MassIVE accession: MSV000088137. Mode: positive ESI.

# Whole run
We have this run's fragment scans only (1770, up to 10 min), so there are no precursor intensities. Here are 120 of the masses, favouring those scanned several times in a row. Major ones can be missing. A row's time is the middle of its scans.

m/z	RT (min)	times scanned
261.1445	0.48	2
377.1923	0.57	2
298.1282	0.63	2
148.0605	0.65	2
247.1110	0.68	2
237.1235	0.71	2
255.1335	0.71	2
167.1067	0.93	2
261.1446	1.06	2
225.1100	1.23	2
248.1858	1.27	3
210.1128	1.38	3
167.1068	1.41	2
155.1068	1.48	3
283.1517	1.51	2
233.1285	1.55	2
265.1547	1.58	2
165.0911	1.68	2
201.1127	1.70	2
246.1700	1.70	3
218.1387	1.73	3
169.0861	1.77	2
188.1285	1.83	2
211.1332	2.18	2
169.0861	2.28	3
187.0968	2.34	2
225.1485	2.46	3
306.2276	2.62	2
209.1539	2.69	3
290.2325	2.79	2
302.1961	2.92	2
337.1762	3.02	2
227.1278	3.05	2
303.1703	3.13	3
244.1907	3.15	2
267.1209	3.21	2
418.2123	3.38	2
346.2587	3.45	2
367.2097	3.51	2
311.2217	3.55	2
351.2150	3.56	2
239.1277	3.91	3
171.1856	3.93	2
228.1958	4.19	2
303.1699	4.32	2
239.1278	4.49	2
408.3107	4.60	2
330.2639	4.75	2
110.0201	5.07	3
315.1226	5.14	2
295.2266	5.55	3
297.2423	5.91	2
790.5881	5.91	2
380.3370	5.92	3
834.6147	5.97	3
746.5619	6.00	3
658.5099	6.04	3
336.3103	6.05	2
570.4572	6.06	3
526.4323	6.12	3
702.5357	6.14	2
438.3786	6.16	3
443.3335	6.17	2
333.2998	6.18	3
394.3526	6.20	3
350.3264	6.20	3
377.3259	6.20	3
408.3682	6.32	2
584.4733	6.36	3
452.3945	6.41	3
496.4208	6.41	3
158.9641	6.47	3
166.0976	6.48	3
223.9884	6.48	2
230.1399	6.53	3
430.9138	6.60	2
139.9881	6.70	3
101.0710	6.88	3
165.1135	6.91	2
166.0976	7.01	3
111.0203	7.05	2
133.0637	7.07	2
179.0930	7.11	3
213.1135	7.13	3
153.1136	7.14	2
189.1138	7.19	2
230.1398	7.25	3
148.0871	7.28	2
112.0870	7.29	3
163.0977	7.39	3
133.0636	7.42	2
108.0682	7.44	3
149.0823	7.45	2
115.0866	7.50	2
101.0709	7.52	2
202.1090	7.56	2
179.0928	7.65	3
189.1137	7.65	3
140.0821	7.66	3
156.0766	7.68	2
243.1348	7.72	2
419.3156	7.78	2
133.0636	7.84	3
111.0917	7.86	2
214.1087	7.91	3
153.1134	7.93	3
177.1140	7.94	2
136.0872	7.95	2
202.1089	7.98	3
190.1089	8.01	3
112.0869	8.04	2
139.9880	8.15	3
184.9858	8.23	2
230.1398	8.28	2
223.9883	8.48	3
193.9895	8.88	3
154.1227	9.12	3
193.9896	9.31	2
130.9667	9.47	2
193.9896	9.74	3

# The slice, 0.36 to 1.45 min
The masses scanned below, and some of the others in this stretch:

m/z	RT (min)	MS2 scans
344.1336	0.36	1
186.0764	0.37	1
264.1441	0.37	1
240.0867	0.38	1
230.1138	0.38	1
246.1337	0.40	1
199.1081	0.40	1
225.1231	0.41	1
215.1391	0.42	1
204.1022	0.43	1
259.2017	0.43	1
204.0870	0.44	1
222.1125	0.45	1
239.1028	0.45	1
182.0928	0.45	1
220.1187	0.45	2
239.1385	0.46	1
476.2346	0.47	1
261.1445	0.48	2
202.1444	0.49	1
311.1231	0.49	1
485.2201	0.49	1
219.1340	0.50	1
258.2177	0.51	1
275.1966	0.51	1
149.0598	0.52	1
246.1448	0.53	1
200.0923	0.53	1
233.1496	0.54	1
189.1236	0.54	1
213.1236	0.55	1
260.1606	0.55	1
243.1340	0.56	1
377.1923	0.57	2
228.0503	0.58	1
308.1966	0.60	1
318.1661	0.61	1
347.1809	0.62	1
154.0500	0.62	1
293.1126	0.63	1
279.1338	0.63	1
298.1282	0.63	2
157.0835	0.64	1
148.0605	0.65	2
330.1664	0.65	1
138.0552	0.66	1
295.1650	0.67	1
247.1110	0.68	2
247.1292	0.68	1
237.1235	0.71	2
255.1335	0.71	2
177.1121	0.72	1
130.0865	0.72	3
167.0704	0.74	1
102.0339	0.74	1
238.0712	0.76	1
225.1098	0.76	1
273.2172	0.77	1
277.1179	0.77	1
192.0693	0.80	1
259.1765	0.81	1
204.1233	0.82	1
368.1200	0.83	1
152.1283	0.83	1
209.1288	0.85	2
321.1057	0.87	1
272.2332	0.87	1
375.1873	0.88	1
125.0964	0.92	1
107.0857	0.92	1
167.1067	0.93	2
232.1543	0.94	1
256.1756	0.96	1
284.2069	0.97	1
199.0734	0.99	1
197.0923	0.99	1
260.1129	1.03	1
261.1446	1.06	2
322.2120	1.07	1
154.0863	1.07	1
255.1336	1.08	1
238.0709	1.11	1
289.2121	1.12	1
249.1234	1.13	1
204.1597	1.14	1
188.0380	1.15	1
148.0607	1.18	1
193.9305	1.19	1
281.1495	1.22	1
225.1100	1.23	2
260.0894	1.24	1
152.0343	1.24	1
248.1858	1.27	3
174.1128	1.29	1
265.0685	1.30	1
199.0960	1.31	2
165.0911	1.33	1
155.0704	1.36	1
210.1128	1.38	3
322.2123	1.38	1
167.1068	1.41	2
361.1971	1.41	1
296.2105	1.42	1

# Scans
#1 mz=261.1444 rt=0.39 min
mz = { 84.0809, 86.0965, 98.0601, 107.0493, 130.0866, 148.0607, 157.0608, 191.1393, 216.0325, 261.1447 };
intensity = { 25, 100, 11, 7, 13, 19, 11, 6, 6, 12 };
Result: C11H20N2O5, [M+H]+: Leu-Glu or an isomer (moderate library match). O=C(O)C(CCC(=O)O)NC(=O)C(N)CC(C)C. Belongs to Carboxylic acids and derivatives.
Annotated peaks:
- 84.0809 C5H10N+
- 86.0965 C5H12N+
- 107.0493 C7H7O+
- 130.0866 C6H12NO2+
- 148.0607 C5H10NO4+
- 261.1447 C11H21N2O5+ precursor

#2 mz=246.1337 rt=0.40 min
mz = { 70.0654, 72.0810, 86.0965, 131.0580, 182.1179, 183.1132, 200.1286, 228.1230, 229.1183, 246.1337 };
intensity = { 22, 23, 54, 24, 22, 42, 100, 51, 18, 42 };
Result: The ion is C11H20NO5+. Estimated probability 0.95. Class: Carboxylic acids and derivatives.
Annotated peaks:
- 70.0654 C4H8N+
- 72.0810 C4H10N+
- 86.0965 C5H12N+
- 182.1179 C10H16NO2+ (loss of CH2O2 + H2O)
- 200.1286 C10H18NO3+ (loss of CH2O2)
- 228.1230 C11H18NO4+ (loss of H2O)
- 246.1337 C11H20NO5+ precursor

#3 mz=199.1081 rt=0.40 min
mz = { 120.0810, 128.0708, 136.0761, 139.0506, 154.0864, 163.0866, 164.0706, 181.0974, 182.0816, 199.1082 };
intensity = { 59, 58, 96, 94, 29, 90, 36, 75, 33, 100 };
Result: Likely formula C9H14N2O3 ([M+H]+, ion C9H15N2O3+). Estimated probability 0.72.
Annotated peaks:
- 120.0810 C8H10N+ (loss of CH5NO3)
- 128.0708 C6H10NO2+ (loss of C3H5NO)
- 136.0761 C8H10NO+ (loss of CH5NO2)
- 139.0506 C6H7N2O2+ (loss of C3H8O)
- 154.0864 C8H12NO2+ (loss of CH3NO)
- 163.0866 C9H11N2O+ (loss of 2 H2O)
- 164.0706 C9H10NO2+ (loss of H2O + NH3)
- 181.0974 C9H13N2O2+ (loss of H2O)
- 182.0816 C9H12NO3+ (loss of NH3)
- 199.1082 C9H15N2O3+ precursor

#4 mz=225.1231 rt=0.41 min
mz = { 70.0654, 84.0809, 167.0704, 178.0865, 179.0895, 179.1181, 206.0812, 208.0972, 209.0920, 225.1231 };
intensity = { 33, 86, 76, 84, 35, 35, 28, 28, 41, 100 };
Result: Likely formula C11H16N2O3 ([M+H]+, ion C11H17N2O3+). Estimated probability 0.83.
Annotated peaks:
- 70.0654 C4H8N+
- 84.0809 C5H10N+
- 167.0704 C9H11O3+ (loss of C2H6N2)
- 178.0865 C10H12NO2+ (loss of CH5NO)
- 179.1181 C10H15N2O+ (loss of CH2O2)
- 208.0972 C11H14NO3+ (loss of NH3)
- 209.0920 C10H13N2O3+ (loss of CH4)
- 225.1231 C11H17N2O3+ precursor

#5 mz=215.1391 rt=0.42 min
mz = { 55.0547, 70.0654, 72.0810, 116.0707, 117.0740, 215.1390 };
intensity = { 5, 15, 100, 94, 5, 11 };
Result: Valylproline, C10H18N2O3, [M+H]+, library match (level 2). SMILES CC(C)C(N)C(=O)N1CCCC1C(=O)O. Belongs to Organic acids and derivatives / Carboxylic acids and derivatives.
Annotated peaks:
- 55.0547 C4H7+
- 70.0654 C4H8N+ pyrrolinium (proline/pyrrolidine immonium)
- 72.0810 C4H10N+ valine immonium
- 116.0707 C5H10NO2+ (*N1CCCC1C(=O)O)
- 215.1390 C10H19N2O3+ precursor

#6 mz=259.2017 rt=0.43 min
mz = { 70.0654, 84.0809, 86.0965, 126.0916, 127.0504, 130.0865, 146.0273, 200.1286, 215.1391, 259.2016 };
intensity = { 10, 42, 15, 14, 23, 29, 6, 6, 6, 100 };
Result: The ion is C13H27N2O3+. Estimated probability 0.99. Class: Carboxylic acids and derivatives.
Annotated peaks:
- 70.0654 C4H8N+
- 84.0809 C5H10N+
- 86.0965 C5H12N+
- 126.0916 C7H12NO+
- 127.0504 C5H7N2O2+
- 130.0865 C6H12NO2+
- 200.1286 C10H18NO3+ (loss of C3H9N)
- 215.1391 C10H19N2O3+ (loss of C3H8)
- 259.2016 C13H27N2O3+ precursor

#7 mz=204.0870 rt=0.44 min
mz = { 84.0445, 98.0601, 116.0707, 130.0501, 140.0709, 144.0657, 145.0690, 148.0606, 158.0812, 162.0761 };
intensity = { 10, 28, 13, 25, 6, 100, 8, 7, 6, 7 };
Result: Likely formula C8H13NO5 ([M+H]+, ion C8H14NO5+). Estimated probability 0.97. Class: Carboxylic acids and derivatives.
Annotated peaks:
- 84.0445 C4H6NO+
- 98.0601 C5H8NO+
- 116.0707 C5H10NO2+ (loss of C3H4O3)
- 130.0501 C5H8NO3+ (loss of C3H6O2)
- 140.0709 C7H10NO2+ (loss of CH2O2 + H2O)
- 144.0657 C6H10NO3+ (loss of C2H4O2)
- 148.0606 C5H10NO4+ (loss of C3H4O)
- 158.0812 C7H12NO3+ (loss of CH2O2)
- 162.0761 C6H12NO4+ (loss of C2H2O)

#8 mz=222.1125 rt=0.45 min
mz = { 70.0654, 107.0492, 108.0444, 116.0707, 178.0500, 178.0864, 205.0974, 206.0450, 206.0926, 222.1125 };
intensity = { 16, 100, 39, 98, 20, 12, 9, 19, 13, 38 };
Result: Likely formula C12H15NO3 ([M+H]+, ion C12H16NO3+). Estimated probability 0.92.
Annotated peaks:
- 70.0654 C4H8N+
- 107.0492 C7H7O+
- 108.0444 C6H6NO+
- 116.0707 C5H10NO2+
- 178.0500 C9H8NO3+ (loss of C3H8)
- 178.0864 C10H12NO2+ (loss of C2H4O)
- 222.1125 C12H16NO3+ precursor

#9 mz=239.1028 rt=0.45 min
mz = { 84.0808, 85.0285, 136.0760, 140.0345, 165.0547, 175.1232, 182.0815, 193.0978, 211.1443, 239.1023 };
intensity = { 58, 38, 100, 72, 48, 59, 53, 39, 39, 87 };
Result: Formula only (level 4): C11H14N2O4, [M+H]+.
Annotated peaks:
- 84.0808 C5H10N+
- 85.0285 C4H5O2+
- 136.0760 C8H10NO+
- 140.0345 C6H6NO3+ (loss of C5H9NO)
- 165.0547 C9H9O3+ (loss of C2H6N2O)
- 182.0815 C9H12NO3+ (loss of C2H3NO)
- 193.0978 C10H13N2O2+ (loss of CH2O2)
- 239.1023 C11H15N2O4+ precursor

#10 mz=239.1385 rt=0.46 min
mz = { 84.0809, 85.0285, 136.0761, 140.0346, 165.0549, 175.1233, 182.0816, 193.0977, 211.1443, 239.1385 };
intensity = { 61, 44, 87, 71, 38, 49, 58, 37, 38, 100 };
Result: Comes out with scan 8, and the two masses fit one molecule, C12H15NO3, as [M+H]+ there and [M+NH4]+ here. So this ion is probably C12H19N2O3+.
Annotated peaks:
- 84.0809 C5H10N+
- 85.0285 C4H5O2+
- 136.0761 C8H10NO+
- 140.0346 C6H6NO3+ (loss of C6H13N)
- 165.0549 C9H9O3+ (loss of C3H10N2)
- 175.1233 C11H15N2+ (loss of CH2O2 + H2O)
- 182.0816 C9H12NO3+ (loss of C3H7N)
- 193.0977 C10H13N2O2+ (loss of C2H6O)
- 211.1443 C11H19N2O2+ (loss of CO)
- 239.1385 C12H19N2O3+ precursor

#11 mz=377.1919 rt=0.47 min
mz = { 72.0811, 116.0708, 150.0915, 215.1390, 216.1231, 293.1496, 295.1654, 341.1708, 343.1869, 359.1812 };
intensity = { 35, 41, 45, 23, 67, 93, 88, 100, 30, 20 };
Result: Likely formula C16H28N2O8 ([M+H]+, ion C16H29N2O8+). Estimated probability 0.96. Class: Carboxylic acids and derivatives.
Annotated peaks:
- 72.0811 C4H10N+
- 116.0708 C5H10NO2+
- 150.0915 C9H12NO+
- 215.1390 C10H19N2O3+
- 216.1231 C10H18NO4+
- 293.1496 C15H21N2O4+
- 295.1654 C15H23N2O4+
- 341.1708 C16H25N2O6+ (loss of 2 H2O)
- 359.1812 C16H27N2O7+ (loss of H2O)

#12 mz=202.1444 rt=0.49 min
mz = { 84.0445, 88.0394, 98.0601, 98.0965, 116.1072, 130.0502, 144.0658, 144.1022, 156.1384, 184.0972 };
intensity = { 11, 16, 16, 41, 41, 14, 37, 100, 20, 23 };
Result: Likely formula C10H19NO3 ([M+H]+, ion C10H20NO3+). Estimated probability 0.98. Class: Carboxylic acids and derivatives.
Annotated peaks:
- 84.0445 C4H6NO+
- 88.0394 C3H6NO2+
- 98.0601 C5H8NO+
- 98.0965 C6H12N+
- 116.1072 C6H14NO+ (loss of C4H6O2)
- 130.0502 C5H8NO3+ (loss of C5H12)
- 144.0658 C6H10NO3+ (loss of C4H10)
- 144.1022 C7H14NO2+ (loss of C3H6O)
- 156.1384 C9H18NO+ (loss of CH2O2)
Candidates for C10H19NO3 [M+H]+, with the chance of each:
- CCC(C)C(NCCC(C)=O)C(=O)O (in silico) (0.05)
- CC(=O)CC(C)NC(C(=O)O)C(C)C (0.05)
- CC(=O)CCNC(CC(C)C)C(=O)O (in silico) (0.04)
- other (0.86)

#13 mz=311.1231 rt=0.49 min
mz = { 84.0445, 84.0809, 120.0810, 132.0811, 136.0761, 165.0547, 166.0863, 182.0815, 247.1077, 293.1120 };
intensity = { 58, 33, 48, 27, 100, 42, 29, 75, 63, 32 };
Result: Tentative: alpha-Glutamyl-Tyrosine (C14H18N2O6, [M+H]+), NC(CCC(=O)O)C(=O)NC(Cc1ccc(O)cc1)C(=O)O, or a close isomer. Compound class: Organic acids and derivatives / Carboxylic acids and derivatives.
Annotated peaks:
- 84.0445 C4H6NO+
- 84.0809 C5H10N+
- 120.0810 C8H10N+
- 136.0761 C8H10NO+
- 165.0547 C9H9O3+
- 166.0863 C9H12NO2+
- 182.0815 C9H12NO3+
- 247.1077 C13H15N2O3+ (loss of CH2O2 + H2O)

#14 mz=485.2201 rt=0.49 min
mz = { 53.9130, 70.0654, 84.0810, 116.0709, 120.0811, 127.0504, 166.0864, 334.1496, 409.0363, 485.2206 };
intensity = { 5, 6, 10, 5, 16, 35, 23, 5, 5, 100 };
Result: Low-mass fragments fit 127.0504 C5H7N2O2+, 120.0811 C8H10N+, 116.0709 C5H10NO2+, 84.0810 C5H10N+, 70.0654 C4H8N+. Often a marker: 120.0811 (phenylalanine immonium), 84.0810 (lysine or pipecolate immonium), 70.0654 (proline immonium); isomers are possible.

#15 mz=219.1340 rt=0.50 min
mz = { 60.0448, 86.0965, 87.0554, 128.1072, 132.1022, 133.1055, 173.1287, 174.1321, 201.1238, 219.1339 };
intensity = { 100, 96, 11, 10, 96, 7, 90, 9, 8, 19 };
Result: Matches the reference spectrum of Serylleucine. Formula C9H18N2O4, ion [M+H]+, structure CC(C)CC(NC(=O)C(N)CO)C(=O)O. The isomer Ser-Ile (CCC(C)C(NC(=O)C(N)CO)C(=O)O) fits about as well. Class: Carboxylic acids and derivatives.
Annotated peaks:
- 60.0448 C2H6NO+
- 86.0965 C5H12N+
- 87.0554 C3H7N2O+
- 128.1072 C7H14NO+ (loss of C2H5NO3)
- 132.1022 C6H14NO2+ (loss of C3H5NO2)
- 173.1287 C8H17N2O2+ (loss of CH2O2)
- 201.1238 C9H17N2O3+ (loss of H2O)
- 219.1339 C9H19N2O4+ precursor

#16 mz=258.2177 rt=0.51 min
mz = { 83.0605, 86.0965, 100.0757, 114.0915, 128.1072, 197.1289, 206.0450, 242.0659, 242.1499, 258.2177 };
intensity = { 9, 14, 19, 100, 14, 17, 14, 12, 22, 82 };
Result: Likely formula C13H27N3O2 ([M+H]+, ion C13H28N3O2+). Estimated probability 0.80.
Annotated peaks:
- 83.0605 C4H7N2+
- 86.0965 C5H12N+
- 100.0757 C5H10NO+
- 114.0915 C6H12NO+
- 128.1072 C7H14NO+
- 258.2177 C13H28N3O2+ precursor

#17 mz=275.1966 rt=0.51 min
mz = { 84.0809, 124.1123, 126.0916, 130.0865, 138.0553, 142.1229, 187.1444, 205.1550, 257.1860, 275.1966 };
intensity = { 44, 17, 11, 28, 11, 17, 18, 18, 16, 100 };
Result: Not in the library, but it fragments like a known compound (CC(=O)NC(CCCCNC(C)CO)C(=O)O) offset by +28.0313 = +C2H4. (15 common, 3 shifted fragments) Formula C13H26N2O4, [M+H]+. Treat the relationship as a lead only.
Annotated peaks:
- 84.0809 C5H10N+
- 124.1123 C8H14N+
- 126.0916 C7H12NO+
- 130.0865 C6H12NO2+
- 142.1229 C8H16NO+
- 187.1444 C9H19N2O2+ (loss of C4H8O2)
- 205.1550 C9H21N2O3+ (loss of C4H6O)
- 257.1860 C13H25N2O3+ (loss of H2O)
- 275.1966 C13H27N2O4+ precursor

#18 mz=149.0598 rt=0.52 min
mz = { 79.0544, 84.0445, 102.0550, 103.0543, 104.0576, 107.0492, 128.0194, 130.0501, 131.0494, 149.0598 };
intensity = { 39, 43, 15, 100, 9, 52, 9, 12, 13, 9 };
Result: Likely formula C9H8O2 ([M+H]+, ion C9H9O2+). Estimated probability 0.99.
Annotated peaks:
- 79.0544 C6H7+ (loss of C3H2O2)
- 103.0543 C8H7+ (loss of CH2O2)
- 107.0492 C7H7O+ (loss of C2H2O)
- 131.0494 C9H7O+ (loss of H2O)
- 149.0598 C9H9O2+ precursor

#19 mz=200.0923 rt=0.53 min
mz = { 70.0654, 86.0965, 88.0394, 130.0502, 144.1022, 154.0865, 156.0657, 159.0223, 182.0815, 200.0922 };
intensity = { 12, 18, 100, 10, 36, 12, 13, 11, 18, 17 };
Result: The ion is C9H14NO4+. Estimated probability 0.99.
Annotated peaks:
- 70.0654 C4H8N+
- 86.0965 C5H12N+
- 88.0394 C3H6NO2+
- 130.0502 C5H8NO3+ (loss of C4H6O)
- 144.1022 C7H14NO2+ (loss of C2O2)
- 154.0865 C8H12NO2+ (loss of CH2O2)
- 156.0657 C7H10NO3+ (loss of C2H4O)
- 182.0815 C9H12NO3+ (loss of H2O)
- 200.0922 C9H14NO4+ precursor

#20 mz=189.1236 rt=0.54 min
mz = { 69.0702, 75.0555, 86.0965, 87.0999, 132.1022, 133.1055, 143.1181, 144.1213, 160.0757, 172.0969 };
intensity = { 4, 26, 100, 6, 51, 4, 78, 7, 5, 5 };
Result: Likely formula C8H16N2O3 ([M+H]+, ion C8H17N2O3+). Estimated probability 0.95. Class: Carboxylic acids and derivatives.
Annotated peaks:
- 69.0702 C5H9+
- 75.0555 C2H7N2O+
- 86.0965 C5H12N+
- 132.1022 C6H14NO2+ (loss of C2H3NO)
- 143.1181 C7H15N2O+ (loss of CH2O2)
- 172.0969 C8H14NO3+ (loss of NH3)
Candidates for C8H16N2O3 [M+H]+, with the chance of each:
- Gly-Ile, CCC(C)C(NC(=O)CN)C(=O)O (0.15)
- Gly-Leu, CC(C)CC(NC(=O)CN)C(=O)O (0.12)
- other (0.73)

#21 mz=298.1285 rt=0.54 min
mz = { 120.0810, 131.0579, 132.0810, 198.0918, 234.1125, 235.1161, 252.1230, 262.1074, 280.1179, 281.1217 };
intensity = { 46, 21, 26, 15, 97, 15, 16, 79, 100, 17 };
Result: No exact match. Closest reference: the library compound, O=CC(NC(Cc1ccccc1)C(=O)O)C(O)C(O)C(O)CO ([M+H]+ 328.1391), shifted by -30.0106 (-CH2O). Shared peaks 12, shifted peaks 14. Formula C14H19NO6, [M+H]+. Treat the relationship as a lead only.
Annotated peaks:
- 120.0810 C8H10N+
- 132.0810 C9H10N+
- 198.0918 C13H12NO+
- 234.1125 C13H16NO3+ (loss of CH2O2 + H2O)
- 252.1230 C13H18NO4+ (loss of CH2O2)
- 262.1074 C14H16NO4+ (loss of 2 H2O)
- 280.1179 C14H18NO5+ (loss of H2O)

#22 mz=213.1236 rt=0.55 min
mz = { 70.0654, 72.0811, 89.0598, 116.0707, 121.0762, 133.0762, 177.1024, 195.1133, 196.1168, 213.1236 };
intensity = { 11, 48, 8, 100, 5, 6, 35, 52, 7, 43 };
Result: Likely formula C10H16N2O3 ([M+H]+, ion C10H17N2O3+). Estimated probability 0.97.
Annotated peaks:
- 70.0654 C4H8N+
- 72.0811 C4H10N+
- 89.0598 C4H9O2+
- 116.0707 C5H10NO2+ (loss of C5H7NO)
- 121.0762 C7H9N2+ (loss of C3H8O3)
- 133.0762 C8H9N2+
- 177.1024 C10H13N2O+ (loss of 2 H2O)
- 195.1133 C10H15N2O2+ (loss of H2O)
- 213.1236 C10H17N2O3+ precursor
Candidates for C10H16N2O3 [M+H]+, with the chance of each:
- OCCc1cnc(CCO)c(CCO)n1 (in silico) (0.16)
- other (0.84)

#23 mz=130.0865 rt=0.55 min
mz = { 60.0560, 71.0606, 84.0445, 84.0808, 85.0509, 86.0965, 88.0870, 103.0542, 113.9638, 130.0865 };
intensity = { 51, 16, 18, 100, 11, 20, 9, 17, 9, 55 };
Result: The ion is C6H12NO2+. Estimated probability 0.98.
Annotated peaks:
- 84.0445 C4H6NO+ (loss of C2H6O)
- 84.0808 C5H10N+ (loss of CH2O2)
- 86.0965 C5H12N+ (loss of CO2)
- 130.0865 C6H12NO2+ precursor

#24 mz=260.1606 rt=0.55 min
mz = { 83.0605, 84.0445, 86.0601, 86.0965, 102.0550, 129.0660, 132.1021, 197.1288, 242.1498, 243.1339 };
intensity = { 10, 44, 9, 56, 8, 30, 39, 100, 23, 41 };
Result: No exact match. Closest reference: gamma-Glutamylleucine, CC(C)CC(NC(=O)CCC(N)C(=O)O)C(=O)O ([M+H]+ 261.1445), shifted by -0.9840 (+HN -O). 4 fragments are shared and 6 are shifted. Ion C11H22N3O4+, neutral C11H21N3O4. Treat the relationship as a lead only.
Annotated peaks:
- 83.0605 C4H7N2+
- 84.0445 C4H6NO+
- 86.0601 C4H8NO+
- 86.0965 C5H12N+
- 102.0550 C4H8NO2+
- 129.0660 C5H9N2O2+
- 132.1021 C6H14NO2+
- 197.1288 C10H17N2O2+ (loss of CH5NO2)
- 242.1498 C11H20N3O3+ (loss of H2O)
- 243.1339 C11H19N2O4+ (loss of NH3)

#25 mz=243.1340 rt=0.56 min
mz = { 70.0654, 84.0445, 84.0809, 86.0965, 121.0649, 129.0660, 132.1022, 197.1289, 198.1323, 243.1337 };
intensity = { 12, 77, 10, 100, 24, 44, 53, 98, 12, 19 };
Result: Comes out with scan 1, and together they fit one molecule, C11H20N2O5, as [M+H]+ there and [M+H-H2O]+ here. So this ion is probably C11H19N2O4+.
Annotated peaks:
- 70.0654 C4H8N+
- 84.0445 C4H6NO+
- 84.0809 C5H10N+
- 86.0965 C5H12N+
- 129.0660 C5H9N2O2+
- 132.1022 C6H14NO2+
- 197.1289 C10H17N2O2+ (loss of CH2O2)
- 243.1337 C11H19N2O4+ precursor

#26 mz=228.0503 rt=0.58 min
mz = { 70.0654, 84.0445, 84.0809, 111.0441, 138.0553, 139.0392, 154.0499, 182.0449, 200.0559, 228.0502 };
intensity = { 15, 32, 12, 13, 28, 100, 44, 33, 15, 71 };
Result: Likely formula C9H9NO6 ([M+H]+, ion C9H10NO6+). Estimated probability 0.74.
Annotated peaks:
- 84.0445 C4H6NO+
- 111.0441 C6H7O2+
- 138.0553 C7H8NO2+ (loss of C2H2O4)
- 139.0392 C7H7O3+ (loss of C2H3NO3)
- 154.0499 C7H8NO3+ (loss of C2H2O3)
- 182.0449 C8H8NO4+ (loss of CH2O2)
- 200.0559 C8H10NO5+ (loss of CO)
- 228.0502 C9H10NO6+ precursor

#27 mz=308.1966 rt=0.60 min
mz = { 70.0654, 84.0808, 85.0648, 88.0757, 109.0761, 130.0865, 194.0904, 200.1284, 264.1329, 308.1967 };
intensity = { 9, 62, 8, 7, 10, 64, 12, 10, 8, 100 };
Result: Ion formula probably C16H26N3O3+. Estimated probability 0.82. Class: Carboxylic acids and derivatives.
Annotated peaks:
- 70.0654 C4H8N+
- 84.0808 C5H10N+
- 85.0648 C5H9O+
- 88.0757 C4H10NO+
- 109.0761 C6H9N2+
- 130.0865 C6H12NO2+
- 200.1284 C10H18NO3+
- 308.1967 C16H26N3O3+ precursor

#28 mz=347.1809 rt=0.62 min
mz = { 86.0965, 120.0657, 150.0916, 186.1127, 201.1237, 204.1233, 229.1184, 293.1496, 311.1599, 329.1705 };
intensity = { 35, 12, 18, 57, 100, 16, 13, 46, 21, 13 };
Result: Likely formula C15H26N2O7 ([M+H]+, ion C15H27N2O7+). Estimated probability 0.70.
Annotated peaks:
- 86.0965 C5H12N+
- 120.0657 C4H10NO3+
- 150.0916 C9H12NO+
- 186.1127 C9H16NO3+
- 201.1237 C9H17N2O3+
- 204.1233 C9H18NO4+
- 229.1184 C10H17N2O4+
- 293.1496 C15H21N2O4+ (loss of 3 H2O)
- 311.1599 C15H23N2O5+ (loss of 2 H2O)
- 329.1705 C15H25N2O6+ (loss of H2O)

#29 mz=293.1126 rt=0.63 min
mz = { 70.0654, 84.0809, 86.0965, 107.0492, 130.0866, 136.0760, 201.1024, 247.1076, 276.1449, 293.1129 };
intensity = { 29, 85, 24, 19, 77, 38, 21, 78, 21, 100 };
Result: Likely formula C14H16N2O5 ([M+H]+, ion C14H17N2O5+). Estimated probability 0.82. Class: Carboxylic acids and derivatives.
Annotated peaks:
- 70.0654 C4H8N+
- 84.0809 C5H10N+
- 86.0965 C5H12N+
- 107.0492 C7H7O+
- 130.0866 C6H12NO2+
- 136.0760 C8H10NO+
- 201.1024 C12H13N2O+ (loss of C2H4O4)
- 247.1076 C13H15N2O3+ (loss of CH2O2)
- 293.1129 C14H17N2O5+ precursor

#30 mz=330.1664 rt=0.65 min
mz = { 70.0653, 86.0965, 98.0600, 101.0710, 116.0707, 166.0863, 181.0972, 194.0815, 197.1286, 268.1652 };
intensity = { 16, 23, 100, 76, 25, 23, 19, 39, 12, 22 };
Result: Ion formula probably C14H24N3O6+. Estimated probability 0.56.
Annotated peaks:
- 70.0653 C4H8N+
- 86.0965 C5H12N+
- 98.0600 C5H8NO+
- 101.0710 C4H9N2O+
- 116.0707 C5H10NO2+
- 166.0863 C9H12NO2+
- 181.0972 C9H13N2O2+
- 194.0815 C10H12NO3+
- 197.1286 C10H17N2O2+
- 268.1652 C13H22N3O3+ (loss of CH2O3)

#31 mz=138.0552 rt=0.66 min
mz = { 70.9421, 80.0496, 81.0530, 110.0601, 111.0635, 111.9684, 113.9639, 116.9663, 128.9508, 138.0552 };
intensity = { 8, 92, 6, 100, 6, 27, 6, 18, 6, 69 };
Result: The ion is C7H8NO2+. Estimated probability 0.96.
Annotated peaks:
- 80.0496 C5H6N+ (loss of C2H2O2)
- 110.0601 C6H8NO+ (loss of CO)
- 138.0552 C7H8NO2+ precursor

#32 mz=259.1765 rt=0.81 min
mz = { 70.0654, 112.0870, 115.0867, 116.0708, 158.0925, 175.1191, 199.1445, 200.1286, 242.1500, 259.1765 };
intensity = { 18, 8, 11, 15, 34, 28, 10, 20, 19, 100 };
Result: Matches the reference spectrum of Arg-C5:0. Formula C11H22N4O3, ion [M+H]+, structure CCCCC(=O)NC(CCCNC(=N)N)C(=O)O.
Annotated peaks:
- 70.0654 C4H8N+
- 112.0870 C5H10N3+
- 115.0867 C5H11N2O+
- 116.0708 C5H10NO2+
- 158.0925 C6H12N3O2+ (*C(CCCNC(=N)N)C(=O)O)
- 175.1191 C6H15N4O2+ (*NC(CCCNC(=N)N)C(=O)O)
- 199.1445 C10H19N2O2+ (loss of CH4N2O)
- 200.1286 C10H18NO3+ (*CCCC(NC(=O)CCCC)C(=O)O)
- 242.1500 C11H20N3O3+ (loss of NH3)
- 259.1765 C11H23N4O3+ precursor

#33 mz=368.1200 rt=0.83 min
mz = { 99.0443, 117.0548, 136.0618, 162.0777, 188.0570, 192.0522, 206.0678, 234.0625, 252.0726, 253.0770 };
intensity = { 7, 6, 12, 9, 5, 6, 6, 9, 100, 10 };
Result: Likely formula C14H17N5O7 ([M+H]+, ion C14H18N5O7+). Estimated probability 0.99. Class: Purine nucleosides.
Annotated peaks:
- 99.0443 C5H7O2+
- 117.0548 C5H9O3+
- 136.0618 C5H6N5+
- 162.0777 C7H8N5+
- 188.0570 C8H6N5O+
- 192.0522 C7H6N5O2+
- 206.0678 C8H8N5O2+
- 234.0625 C9H8N5O3+
- 252.0726 C9H10N5O4+
Candidates for C14H17N5O7 [M+H]+, with the chance of each:
- O=C(O)CC(Nc1ncnc2c1ncn2C1CC(O)C(CO)O1)C(=O)O (in silico) (0.21)
- other (0.79)

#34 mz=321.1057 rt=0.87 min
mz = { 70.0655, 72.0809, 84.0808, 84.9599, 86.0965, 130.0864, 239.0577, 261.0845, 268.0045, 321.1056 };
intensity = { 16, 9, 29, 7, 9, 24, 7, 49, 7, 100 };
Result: The ion is C13H18N2NaO6+. Another ion of the same compound would help confirm this. Estimated probability 0.91.
Annotated peaks:
- 70.0655 C4H8N+
- 72.0809 C4H10N+
- 84.0808 C5H10N+
- 86.0965 C5H12N+
- 130.0864 C6H12NO2+
- 261.0845 C11H14N2NaO4+ (loss of C2H4O2)
- 321.1056 C13H18N2NaO6+ precursor

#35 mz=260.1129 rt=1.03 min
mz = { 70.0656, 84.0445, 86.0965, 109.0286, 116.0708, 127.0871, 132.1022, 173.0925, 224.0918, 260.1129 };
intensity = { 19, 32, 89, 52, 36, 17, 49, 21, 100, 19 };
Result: The ion is C11H18NO6+. Estimated probability 0.99. Class: Carboxylic acids and derivatives.
Annotated peaks:
- 70.0656 C4H8N+
- 84.0445 C4H6NO+
- 86.0965 C5H12N+
- 109.0286 C6H5O2+
- 116.0708 C5H10NO2+
- 132.1022 C6H14NO2+
- 224.0918 C11H14NO4+ (loss of 2 H2O)
- 260.1129 C11H18NO6+ precursor

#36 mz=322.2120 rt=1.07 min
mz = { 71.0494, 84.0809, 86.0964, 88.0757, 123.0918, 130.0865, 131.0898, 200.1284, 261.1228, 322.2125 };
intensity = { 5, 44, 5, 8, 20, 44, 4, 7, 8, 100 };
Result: Ion formula probably C17H28N3O3+. Estimated probability 0.69.
Annotated peaks:
- 71.0494 C4H7O+
- 84.0809 C5H10N+
- 86.0964 C5H12N+
- 88.0757 C4H10NO+
- 123.0918 C7H11N2+
- 130.0865 C6H12NO2+
- 200.1284 C10H18NO3+
- 322.2125 C17H28N3O3+ precursor

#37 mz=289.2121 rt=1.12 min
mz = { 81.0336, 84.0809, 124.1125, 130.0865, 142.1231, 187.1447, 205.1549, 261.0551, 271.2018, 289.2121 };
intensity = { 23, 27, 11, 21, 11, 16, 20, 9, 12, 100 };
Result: Likely formula C14H28N2O4 ([M+H]+, ion C14H29N2O4+). Estimated probability 0.92.
Annotated peaks:
- 81.0336 C5H5O+
- 84.0809 C5H10N+
- 124.1125 C8H14N+
- 130.0865 C6H12NO2+
- 142.1231 C8H16NO+
- 187.1447 C9H19N2O2+
- 205.1549 C9H21N2O3+ (loss of C5H8O)
- 271.2018 C14H27N2O3+ (loss of H2O)
- 289.2121 C14H29N2O4+ precursor

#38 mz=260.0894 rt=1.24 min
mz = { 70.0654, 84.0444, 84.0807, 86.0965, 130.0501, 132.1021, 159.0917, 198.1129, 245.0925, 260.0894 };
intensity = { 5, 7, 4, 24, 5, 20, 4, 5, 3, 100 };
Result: The ion is C12H15NNaO4+. Another ion of the same compound would help confirm this. Estimated probability 0.91.
Annotated peaks:
- 70.0654 C4H8N+
- 84.0444 C4H6NO+
- 84.0807 C5H10N+
- 86.0965 C5H12N+
- 130.0501 C5H8NO3+
- 260.0894 C12H15NNaO4+ precursor

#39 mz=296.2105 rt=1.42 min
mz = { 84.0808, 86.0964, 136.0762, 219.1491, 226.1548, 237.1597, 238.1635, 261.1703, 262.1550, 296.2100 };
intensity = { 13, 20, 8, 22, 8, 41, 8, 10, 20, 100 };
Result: Low-mass fragments fit 86.0964 C5H12N+, 84.0808 C5H10N+. Often a marker: 86.0964 (leucine or isoleucine immonium), 84.0808 (lysine or pipecolate immonium); isomers are possible.

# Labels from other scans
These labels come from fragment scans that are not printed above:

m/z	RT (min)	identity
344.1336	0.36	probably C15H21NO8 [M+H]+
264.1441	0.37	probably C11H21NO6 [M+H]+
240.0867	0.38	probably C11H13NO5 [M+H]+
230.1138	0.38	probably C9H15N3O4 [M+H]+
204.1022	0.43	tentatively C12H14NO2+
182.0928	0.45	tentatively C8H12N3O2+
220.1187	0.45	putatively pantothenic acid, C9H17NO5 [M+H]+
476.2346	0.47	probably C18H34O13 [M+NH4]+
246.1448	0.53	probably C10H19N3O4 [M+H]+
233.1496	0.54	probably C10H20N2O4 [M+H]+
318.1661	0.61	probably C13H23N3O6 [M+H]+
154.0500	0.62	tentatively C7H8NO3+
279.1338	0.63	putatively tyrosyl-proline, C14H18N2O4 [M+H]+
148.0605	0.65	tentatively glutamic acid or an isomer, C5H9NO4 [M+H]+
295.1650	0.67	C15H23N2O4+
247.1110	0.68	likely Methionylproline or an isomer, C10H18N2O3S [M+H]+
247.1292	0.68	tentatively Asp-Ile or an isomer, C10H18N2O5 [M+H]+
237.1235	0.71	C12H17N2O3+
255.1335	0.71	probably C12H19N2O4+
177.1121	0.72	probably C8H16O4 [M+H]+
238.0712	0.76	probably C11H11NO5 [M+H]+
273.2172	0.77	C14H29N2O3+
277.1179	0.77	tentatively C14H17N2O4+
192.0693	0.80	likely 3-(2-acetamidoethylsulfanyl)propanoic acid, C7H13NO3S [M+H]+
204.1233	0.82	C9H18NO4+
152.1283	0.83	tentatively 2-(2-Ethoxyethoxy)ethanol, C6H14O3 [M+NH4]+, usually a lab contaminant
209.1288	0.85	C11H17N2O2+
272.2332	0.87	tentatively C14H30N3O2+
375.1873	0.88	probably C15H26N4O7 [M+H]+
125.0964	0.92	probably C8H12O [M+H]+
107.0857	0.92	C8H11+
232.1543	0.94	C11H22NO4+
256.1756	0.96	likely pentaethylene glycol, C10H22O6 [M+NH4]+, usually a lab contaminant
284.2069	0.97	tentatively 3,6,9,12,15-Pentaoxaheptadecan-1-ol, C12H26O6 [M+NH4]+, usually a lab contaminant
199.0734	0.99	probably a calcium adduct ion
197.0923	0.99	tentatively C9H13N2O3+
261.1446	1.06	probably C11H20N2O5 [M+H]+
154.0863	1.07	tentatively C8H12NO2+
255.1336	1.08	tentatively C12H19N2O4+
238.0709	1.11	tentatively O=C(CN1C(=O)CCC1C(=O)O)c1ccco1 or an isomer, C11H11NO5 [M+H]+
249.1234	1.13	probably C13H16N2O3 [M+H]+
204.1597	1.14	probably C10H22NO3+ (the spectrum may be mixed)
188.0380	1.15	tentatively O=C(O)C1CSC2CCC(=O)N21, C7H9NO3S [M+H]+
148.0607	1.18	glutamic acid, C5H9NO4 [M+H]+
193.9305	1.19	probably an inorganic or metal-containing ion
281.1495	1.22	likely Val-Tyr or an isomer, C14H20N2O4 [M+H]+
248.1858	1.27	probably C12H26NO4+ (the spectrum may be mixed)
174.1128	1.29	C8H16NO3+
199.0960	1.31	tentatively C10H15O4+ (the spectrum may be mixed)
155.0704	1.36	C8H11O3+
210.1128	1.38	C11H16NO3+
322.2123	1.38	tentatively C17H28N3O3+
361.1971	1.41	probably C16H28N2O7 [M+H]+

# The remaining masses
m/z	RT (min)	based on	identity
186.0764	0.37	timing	probably [M+H-H2O]+ of the molecule that gives 204.0870 (C8H13NO5)
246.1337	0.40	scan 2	C11H20NO5+
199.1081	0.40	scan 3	probably C9H14N2O3 [M+H]+
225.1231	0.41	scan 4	probably C11H16N2O3 [M+H]+
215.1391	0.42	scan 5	putatively Valylproline, C10H18N2O3 [M+H]+
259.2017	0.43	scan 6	C13H27N2O3+
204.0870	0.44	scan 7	probably C8H13NO5 [M+H]+
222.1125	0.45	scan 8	probably C12H15NO3 [M+H]+
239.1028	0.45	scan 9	probably C11H14N2O4 [M+H]+
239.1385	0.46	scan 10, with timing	probably [M+NH4]+ of the molecule that gives 222.1125 (C12H15NO3)
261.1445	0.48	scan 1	tentatively Leu-Glu or an isomer, C11H20N2O5 [M+H]+
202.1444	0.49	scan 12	probably C10H19NO3 [M+H]+
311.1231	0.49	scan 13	tentatively alpha-Glutamyl-Tyrosine or an isomer, C14H18N2O6 [M+H]+
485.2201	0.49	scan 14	unknown
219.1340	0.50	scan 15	putatively Serylleucine or an isomer, C9H18N2O4 [M+H]+
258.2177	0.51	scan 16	probably C13H27N3O2 [M+H]+
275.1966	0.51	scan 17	probably C13H26N2O4 [M+H]+
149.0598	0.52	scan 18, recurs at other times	probably C9H8O2 [M+H]+ (perhaps background, or a peak's tail)
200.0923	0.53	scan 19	C9H14NO4+
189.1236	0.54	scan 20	probably C8H16N2O3 [M+H]+
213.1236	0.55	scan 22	probably C10H16N2O3 [M+H]+
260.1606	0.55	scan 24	probably C11H21N3O4 [M+H]+
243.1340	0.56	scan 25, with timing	probably [M+H-H2O]+ of the molecule that gives 261.1445 (tentatively Leu-Glu or an isomer)
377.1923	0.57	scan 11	probably C16H28N2O8 [M+H]+
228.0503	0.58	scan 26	probably C9H9NO6 [M+H]+
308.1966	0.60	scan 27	tentatively C16H26N3O3+
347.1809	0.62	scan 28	probably C15H26N2O7 [M+H]+
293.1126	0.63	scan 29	probably C14H16N2O5 [M+H]+
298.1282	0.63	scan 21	probably C14H19NO6 [M+H]+
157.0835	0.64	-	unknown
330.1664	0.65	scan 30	tentatively C14H24N3O6+
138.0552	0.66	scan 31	C7H8NO2+
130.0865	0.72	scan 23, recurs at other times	C6H12NO2+ (perhaps background, or a peak's tail)
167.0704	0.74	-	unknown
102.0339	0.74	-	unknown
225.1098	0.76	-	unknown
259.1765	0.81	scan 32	putatively Arg-C5:0, C11H22N4O3 [M+H]+
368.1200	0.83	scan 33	probably C14H17N5O7 [M+H]+
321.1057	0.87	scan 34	probably C13H18N2NaO6+
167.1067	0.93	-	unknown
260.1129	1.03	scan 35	C11H18NO6+
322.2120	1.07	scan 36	tentatively C17H28N3O3+
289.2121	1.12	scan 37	probably C14H28N2O4 [M+H]+
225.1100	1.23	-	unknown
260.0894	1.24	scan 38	probably C12H15NNaO4+
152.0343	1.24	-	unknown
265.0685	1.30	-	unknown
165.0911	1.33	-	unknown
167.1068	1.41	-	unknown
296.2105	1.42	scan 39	unknown

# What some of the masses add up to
- At 0.44 min, 2 masses probably come from one molecule, C8H13NO5: 204.0870 [M+H]+ and 186.0764 [M+H-H2O]+.
- At 0.45 min, 2 masses probably come from one molecule, C12H15NO3: 222.1125 [M+H]+ and 239.1385 [M+NH4]+.
- At 0.48 min, 2 masses probably come from one molecule, tentatively Leu-Glu or an isomer (C11H20N2O5): 261.1445 [M+H]+ and 243.1340 [M+H-H2O]+.